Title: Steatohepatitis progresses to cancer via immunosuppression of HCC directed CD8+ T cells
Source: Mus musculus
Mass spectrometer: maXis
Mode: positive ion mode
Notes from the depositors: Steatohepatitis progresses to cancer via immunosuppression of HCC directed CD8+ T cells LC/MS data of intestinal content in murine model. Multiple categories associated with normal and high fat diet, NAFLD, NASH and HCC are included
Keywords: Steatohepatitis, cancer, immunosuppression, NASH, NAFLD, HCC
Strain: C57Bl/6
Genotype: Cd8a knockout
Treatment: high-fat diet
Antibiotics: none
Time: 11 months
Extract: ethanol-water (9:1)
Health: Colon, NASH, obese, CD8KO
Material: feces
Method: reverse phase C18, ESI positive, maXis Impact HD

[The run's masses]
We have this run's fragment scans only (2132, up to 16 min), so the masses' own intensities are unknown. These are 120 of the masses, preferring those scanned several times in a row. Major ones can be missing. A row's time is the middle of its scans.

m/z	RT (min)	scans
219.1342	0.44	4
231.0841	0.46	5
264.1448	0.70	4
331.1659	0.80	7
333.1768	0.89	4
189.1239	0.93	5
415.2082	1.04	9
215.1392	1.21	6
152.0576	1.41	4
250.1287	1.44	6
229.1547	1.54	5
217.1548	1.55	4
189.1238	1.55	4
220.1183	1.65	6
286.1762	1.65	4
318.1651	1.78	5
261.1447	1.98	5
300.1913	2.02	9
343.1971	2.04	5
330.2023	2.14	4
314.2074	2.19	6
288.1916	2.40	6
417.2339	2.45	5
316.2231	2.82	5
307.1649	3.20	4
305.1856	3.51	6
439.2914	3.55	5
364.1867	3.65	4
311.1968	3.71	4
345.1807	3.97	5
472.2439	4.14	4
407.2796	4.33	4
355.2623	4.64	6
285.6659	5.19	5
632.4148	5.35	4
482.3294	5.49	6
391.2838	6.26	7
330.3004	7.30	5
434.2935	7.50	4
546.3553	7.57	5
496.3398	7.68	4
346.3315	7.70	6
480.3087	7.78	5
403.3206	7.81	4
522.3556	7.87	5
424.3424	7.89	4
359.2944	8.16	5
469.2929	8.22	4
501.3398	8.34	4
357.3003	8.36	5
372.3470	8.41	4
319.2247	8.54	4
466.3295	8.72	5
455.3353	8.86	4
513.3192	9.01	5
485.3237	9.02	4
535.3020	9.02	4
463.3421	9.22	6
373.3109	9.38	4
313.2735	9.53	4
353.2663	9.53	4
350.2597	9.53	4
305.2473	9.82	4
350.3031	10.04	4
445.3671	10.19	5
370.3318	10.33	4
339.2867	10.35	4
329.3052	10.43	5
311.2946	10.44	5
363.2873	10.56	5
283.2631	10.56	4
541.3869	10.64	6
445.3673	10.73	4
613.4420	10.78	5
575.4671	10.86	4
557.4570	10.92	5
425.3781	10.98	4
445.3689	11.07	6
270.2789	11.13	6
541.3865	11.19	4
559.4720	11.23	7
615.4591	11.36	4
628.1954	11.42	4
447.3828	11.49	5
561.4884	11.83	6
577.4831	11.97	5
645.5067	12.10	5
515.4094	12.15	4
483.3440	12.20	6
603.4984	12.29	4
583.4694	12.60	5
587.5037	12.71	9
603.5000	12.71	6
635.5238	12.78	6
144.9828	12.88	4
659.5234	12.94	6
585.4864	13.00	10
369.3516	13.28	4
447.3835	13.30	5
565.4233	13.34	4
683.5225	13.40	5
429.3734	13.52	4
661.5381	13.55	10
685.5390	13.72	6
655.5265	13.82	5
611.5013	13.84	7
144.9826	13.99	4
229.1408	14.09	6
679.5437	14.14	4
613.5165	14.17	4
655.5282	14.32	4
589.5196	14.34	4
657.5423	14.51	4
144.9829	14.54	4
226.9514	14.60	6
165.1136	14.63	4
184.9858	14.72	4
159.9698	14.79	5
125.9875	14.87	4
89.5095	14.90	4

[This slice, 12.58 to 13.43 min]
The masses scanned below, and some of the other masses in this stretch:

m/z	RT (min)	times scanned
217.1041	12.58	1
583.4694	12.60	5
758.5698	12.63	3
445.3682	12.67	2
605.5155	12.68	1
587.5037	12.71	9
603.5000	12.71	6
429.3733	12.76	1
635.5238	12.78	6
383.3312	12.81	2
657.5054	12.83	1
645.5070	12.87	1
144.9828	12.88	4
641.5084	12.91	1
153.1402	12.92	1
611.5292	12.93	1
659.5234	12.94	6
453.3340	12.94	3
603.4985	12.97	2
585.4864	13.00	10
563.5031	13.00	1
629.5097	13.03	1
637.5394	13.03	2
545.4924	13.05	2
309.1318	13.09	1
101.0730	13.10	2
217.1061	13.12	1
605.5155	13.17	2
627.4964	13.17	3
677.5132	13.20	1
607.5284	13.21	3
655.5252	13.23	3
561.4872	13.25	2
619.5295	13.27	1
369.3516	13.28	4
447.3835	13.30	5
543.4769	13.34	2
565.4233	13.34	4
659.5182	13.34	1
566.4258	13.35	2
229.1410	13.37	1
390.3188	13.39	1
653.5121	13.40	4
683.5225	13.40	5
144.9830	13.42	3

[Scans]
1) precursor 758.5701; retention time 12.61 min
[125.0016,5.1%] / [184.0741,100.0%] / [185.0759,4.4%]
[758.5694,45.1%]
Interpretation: [M+H]+ of PC 34:2, C42H80NO8P (rule-based lipid annotation). Sum composition; the individual chains are not resolved.
Fragment ions:
  m/z 184.0741 C5H15NO4P+
  m/z 758.5694 C42H81NO8P+ precursor

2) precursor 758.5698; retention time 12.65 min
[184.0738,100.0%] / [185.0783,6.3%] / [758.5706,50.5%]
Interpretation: Lipid: PC 34:2 (C42H80NO8P, [M+H]+).
Fragment ions:
  m/z 184.0738 C5H15NO4P+
  m/z 758.5706 C42H81NO8P+ precursor

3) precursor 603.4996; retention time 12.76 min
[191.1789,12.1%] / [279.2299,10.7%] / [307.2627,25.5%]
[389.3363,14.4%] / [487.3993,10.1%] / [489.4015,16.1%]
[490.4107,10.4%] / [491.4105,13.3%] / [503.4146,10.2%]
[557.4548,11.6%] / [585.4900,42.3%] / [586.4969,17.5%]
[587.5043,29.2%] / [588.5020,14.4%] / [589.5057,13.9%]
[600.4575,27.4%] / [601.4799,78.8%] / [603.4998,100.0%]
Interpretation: Ion formula probably C38H67O5+.

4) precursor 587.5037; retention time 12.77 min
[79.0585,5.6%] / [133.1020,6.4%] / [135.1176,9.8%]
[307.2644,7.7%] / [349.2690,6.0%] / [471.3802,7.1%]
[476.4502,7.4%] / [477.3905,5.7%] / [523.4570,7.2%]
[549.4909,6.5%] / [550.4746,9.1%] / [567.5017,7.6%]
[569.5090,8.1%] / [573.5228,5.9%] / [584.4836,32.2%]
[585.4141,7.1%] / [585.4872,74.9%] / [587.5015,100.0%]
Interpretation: Neutral losses: HF to 567.5017. Fragments with one fitting formula: 135.1176 C10H15+, 133.1020 C10H13+. No confident formula. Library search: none.

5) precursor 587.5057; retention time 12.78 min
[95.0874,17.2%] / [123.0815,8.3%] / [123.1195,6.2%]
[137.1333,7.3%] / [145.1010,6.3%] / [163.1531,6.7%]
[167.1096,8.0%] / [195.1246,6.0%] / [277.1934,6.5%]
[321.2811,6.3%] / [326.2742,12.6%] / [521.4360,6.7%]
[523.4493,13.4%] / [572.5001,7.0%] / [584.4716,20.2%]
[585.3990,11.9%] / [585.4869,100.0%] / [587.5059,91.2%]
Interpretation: Ion formula probably C38H67O4+. A better scan would help confirm this.

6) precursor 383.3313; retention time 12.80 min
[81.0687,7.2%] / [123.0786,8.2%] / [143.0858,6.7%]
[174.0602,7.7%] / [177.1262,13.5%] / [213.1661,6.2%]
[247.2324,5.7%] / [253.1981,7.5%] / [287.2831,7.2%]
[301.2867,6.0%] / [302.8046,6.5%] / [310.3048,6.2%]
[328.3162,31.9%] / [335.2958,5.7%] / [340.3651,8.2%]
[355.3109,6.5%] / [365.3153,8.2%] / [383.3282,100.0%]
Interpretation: Fragments with one fitting formula: 143.0858 C11H11+. No confident formula. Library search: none.

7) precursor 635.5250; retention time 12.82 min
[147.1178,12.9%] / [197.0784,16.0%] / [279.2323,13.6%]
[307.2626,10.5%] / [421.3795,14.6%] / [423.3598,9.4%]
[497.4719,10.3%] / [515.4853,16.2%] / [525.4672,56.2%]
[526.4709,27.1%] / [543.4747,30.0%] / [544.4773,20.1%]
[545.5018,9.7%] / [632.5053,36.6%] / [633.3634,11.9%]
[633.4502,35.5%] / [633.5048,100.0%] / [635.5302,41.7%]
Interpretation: Ion formula probably C39H71O6+. A better scan would help confirm this.

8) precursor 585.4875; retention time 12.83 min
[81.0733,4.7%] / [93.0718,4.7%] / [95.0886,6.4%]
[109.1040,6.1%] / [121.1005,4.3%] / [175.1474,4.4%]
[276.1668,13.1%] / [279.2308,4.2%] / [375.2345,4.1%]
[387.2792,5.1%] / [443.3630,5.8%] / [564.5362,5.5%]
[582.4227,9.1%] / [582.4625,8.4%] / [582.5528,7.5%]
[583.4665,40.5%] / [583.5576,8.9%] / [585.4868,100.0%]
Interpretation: No confident formula. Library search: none.

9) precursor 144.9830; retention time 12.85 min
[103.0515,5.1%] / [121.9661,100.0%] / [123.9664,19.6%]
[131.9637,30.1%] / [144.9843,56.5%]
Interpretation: Ion formula probably C5H2N2NaS+. A better scan would help confirm this. Much of the strong signal is not assigned to this ion.

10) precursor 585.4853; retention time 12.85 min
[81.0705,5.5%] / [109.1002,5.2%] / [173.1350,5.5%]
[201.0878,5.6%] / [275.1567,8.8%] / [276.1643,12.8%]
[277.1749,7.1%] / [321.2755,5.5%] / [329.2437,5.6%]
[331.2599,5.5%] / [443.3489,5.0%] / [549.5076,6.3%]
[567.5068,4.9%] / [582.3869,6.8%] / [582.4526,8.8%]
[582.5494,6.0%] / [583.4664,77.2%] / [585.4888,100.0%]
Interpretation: Ion formula probably C38H65O4+. A better scan would help confirm this.

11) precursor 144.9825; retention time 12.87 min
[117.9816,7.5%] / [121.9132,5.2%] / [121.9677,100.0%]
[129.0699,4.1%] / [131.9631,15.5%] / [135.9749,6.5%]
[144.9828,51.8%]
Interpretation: Reads as inorganic or metal-containing ion. Estimated probability 0.80.

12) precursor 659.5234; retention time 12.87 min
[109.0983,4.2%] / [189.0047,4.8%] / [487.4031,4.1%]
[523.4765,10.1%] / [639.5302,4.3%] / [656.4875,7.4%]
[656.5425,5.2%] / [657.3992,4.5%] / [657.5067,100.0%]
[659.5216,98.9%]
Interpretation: Ranked ion formulas (unconfirmed): C36H71N2O8+, score 0.14. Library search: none.

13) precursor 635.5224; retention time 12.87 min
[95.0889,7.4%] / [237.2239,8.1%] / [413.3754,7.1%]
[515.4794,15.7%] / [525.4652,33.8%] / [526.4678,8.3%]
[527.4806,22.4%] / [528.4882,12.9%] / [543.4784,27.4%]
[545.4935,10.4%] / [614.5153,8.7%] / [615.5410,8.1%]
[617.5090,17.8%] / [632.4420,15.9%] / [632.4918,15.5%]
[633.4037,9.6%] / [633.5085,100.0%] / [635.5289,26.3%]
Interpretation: Ion formula probably C39H71O6+. A better scan would help confirm this.

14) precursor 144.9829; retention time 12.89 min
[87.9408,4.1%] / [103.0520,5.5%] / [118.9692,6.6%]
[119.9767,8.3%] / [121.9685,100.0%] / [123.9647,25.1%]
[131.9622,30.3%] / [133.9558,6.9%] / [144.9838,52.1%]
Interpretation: Reads as inorganic or metal-containing ion. Estimated probability 0.80.

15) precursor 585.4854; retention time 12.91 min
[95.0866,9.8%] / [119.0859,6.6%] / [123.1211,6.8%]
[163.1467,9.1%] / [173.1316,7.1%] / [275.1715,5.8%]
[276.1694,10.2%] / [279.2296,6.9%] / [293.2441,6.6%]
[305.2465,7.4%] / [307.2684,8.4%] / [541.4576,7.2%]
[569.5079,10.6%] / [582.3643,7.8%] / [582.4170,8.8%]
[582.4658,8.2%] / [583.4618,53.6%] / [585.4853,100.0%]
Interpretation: Fragments with one fitting formula: 119.0859 C9H11+, 95.0866 C7H11+. No confident formula. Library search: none.

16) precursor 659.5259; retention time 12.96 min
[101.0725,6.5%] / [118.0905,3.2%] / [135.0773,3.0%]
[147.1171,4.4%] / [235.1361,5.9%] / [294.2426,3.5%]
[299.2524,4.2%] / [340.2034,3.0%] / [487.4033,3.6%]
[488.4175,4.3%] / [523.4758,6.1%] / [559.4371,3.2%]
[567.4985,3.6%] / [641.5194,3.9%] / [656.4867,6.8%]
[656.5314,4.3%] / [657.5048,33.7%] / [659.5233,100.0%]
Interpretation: Ion formula probably C39H72NaO6+. This ion alone may not settle the call.

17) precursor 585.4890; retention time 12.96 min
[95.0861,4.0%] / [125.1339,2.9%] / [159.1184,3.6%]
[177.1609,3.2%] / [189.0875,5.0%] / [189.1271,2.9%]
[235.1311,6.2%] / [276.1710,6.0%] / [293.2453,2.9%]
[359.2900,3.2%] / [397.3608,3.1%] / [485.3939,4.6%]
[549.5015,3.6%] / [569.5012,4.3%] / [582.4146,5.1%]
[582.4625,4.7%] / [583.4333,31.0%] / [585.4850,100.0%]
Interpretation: Fragments with one fitting formula: 159.1184 C12H15+, 125.1339 C9H17+, 95.0861 C7H11+. No confident formula. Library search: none.

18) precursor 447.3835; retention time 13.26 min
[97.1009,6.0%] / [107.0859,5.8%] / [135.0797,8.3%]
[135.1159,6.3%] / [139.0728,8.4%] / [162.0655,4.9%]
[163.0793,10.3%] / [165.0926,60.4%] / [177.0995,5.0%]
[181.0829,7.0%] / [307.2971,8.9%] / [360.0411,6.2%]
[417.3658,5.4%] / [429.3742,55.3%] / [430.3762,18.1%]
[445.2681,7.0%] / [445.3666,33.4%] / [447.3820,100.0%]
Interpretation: Neutral losses: H2O to 429.3742. Fragments with one fitting formula: 165.0926 C10H13O2+, 107.0859 C8H11+, 97.1009 C7H13+. No confident formula. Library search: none.

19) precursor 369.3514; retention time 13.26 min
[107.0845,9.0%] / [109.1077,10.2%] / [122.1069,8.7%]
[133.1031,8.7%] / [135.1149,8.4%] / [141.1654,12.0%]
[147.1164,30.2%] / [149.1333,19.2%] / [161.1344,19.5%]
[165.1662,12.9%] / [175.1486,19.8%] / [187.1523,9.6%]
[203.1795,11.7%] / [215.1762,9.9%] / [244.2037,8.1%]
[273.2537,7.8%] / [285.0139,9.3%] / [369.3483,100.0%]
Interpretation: Fragments with one fitting formula: 149.1333 C11H17+. No confident formula. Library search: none.

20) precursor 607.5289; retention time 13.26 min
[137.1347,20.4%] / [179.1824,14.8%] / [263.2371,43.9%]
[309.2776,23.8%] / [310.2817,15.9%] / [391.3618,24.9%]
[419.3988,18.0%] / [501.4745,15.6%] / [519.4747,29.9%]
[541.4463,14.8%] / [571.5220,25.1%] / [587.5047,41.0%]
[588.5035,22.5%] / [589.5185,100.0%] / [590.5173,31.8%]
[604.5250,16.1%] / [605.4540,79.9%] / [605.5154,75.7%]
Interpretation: Ion formula probably C38H71O5+.

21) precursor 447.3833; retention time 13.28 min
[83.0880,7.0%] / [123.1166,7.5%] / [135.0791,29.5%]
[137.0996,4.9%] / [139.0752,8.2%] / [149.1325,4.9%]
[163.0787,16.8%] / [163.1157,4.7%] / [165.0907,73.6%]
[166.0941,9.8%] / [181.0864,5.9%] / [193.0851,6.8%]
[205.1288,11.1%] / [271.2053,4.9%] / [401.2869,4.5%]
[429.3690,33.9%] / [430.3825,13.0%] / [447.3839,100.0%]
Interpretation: The ion is C29H51O3+. A better scan would help confirm this.

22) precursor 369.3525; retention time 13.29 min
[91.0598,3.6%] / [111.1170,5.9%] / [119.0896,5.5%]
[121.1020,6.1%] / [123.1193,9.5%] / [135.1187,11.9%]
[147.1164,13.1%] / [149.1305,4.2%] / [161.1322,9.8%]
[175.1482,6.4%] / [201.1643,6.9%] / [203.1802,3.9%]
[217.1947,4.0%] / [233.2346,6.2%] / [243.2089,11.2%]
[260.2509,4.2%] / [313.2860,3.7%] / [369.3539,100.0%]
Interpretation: The ion is C27H45+.

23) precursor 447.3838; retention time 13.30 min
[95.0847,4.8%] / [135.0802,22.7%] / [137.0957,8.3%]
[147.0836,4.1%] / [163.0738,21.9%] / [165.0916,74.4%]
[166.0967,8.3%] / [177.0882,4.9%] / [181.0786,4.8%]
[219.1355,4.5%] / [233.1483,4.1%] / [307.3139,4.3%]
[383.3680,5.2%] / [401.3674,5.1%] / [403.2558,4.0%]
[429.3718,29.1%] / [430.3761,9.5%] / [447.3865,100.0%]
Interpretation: Ion C29H51O3+, likely [M+H]+ of C29H50O3; structure open. Estimated probability 0.76. Class: Prenol lipids.
Fragment ions:
  m/z 135.0802 C9H11O+
  m/z 165.0916 C10H13O2+
  m/z 383.3680 C28H47+ (CH2O2 + H2O lost)
  m/z 447.3865 C29H51O3+ precursor
Possible structures for C29H50O3 [M+H]+ (probability):
  0.25 Tocopherylquinone, CC1=C(C)C(=O)C(CCC(C)(O)CCCC(C)CCCC(C)CCCC(C)C)=C(C)C1=O
  0.15 Cc1c(C)c2c(c(C)c1O)CCC(C)(CCCC(C)CC(O)CC(C)CCCC(C)C)O2
  0.14 Cc1c(O)c(C)c2c(c1CO)OC(C)(CCCC(C)CCCC(C)CCCC(C)C)CC2
  0.07 Cc1c(C)c2c(c(C)c1O)CCC(C)(CCCC(C)CCCC(C)CCCC(C)(C)O)O2
  0.07 Cc1c(C)c2c(c(C)c1O)CCC(C)(CCCC(C)CCCC(C)CCC(O)C(C)C)O2
  0.32 none of these

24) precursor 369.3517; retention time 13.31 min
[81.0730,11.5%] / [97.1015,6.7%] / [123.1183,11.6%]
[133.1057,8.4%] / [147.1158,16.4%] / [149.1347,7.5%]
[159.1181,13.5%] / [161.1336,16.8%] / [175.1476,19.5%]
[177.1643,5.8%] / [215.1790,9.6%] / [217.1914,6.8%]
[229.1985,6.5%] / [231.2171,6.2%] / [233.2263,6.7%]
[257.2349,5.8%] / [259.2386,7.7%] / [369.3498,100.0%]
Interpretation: Fragments with one fitting formula: 161.1336 C12H17+, 159.1181 C12H15+, 97.1015 C7H13+. No confident formula. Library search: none.

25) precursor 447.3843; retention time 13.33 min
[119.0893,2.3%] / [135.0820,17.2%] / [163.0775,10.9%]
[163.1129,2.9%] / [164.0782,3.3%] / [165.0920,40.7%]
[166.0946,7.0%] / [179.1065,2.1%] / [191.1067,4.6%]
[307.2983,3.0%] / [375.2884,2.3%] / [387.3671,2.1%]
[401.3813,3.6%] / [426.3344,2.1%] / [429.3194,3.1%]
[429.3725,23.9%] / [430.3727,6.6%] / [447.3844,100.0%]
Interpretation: Ion C29H51O3+, likely [M+H]+ of C29H50O3; structure open. Estimated probability 0.90. Class: Prenol lipids.
Fragment ions:
  m/z 135.0820 C9H11O+
  m/z 163.1129 C11H15O+
  m/z 165.0920 C10H13O2+
  m/z 191.1067 C12H15O2+
  m/z 401.3813 C28H49O+ (CH2O2 lost)
  m/z 447.3844 C29H51O3+ precursor

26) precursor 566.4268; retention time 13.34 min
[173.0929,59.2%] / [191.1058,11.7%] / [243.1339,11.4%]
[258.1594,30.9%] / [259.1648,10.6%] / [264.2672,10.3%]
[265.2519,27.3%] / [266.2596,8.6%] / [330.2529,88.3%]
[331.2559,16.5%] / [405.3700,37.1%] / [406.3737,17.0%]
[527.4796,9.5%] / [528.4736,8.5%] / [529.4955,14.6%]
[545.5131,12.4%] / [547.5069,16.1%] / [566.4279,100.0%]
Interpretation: Fragments with one fitting formula: 173.0929 C7H13N2O3+. No confident formula. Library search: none.

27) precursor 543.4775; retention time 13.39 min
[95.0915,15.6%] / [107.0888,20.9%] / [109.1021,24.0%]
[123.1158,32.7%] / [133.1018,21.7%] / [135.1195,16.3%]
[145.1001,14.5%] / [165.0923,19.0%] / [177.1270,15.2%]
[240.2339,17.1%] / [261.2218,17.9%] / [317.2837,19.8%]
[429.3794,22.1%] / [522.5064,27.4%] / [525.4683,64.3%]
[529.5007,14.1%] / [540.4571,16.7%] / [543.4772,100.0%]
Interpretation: Ion formula probably C36H63O3+.

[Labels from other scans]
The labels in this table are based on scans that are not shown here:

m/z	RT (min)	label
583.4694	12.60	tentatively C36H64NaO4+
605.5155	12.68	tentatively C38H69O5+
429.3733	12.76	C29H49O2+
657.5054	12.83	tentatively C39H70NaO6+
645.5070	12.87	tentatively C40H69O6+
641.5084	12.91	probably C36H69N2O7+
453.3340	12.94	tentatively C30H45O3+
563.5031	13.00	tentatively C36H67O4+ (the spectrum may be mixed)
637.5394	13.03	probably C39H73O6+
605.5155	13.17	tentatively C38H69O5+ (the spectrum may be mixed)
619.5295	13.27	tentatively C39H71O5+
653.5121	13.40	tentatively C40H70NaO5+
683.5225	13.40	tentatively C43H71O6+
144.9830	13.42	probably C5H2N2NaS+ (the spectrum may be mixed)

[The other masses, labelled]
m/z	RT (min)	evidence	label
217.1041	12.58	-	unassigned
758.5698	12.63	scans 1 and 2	PC 34:2, C42H80NO8P [M+H]+
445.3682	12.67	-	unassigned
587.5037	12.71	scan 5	tentatively C38H67O4+
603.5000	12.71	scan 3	tentatively C38H67O5+
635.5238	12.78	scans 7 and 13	tentatively C39H71O6+
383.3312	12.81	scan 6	unassigned
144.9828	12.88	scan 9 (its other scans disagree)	tentatively C5H2N2NaS+ (the spectrum may be mixed)
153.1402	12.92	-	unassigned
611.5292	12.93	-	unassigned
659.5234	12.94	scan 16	tentatively C39H72NaO6+
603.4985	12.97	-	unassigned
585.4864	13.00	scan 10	tentatively C38H65O4+
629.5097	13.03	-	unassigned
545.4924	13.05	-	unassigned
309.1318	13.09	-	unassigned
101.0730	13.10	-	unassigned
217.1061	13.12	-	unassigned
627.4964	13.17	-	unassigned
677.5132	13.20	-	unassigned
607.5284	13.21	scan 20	tentatively C38H71O5+
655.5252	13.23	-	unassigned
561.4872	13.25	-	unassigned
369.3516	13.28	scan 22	probably C27H45+
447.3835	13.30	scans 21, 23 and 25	probably C29H50O3 [M+H]+
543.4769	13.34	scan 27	tentatively C36H63O3+
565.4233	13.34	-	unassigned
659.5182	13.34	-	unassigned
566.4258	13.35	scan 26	unassigned
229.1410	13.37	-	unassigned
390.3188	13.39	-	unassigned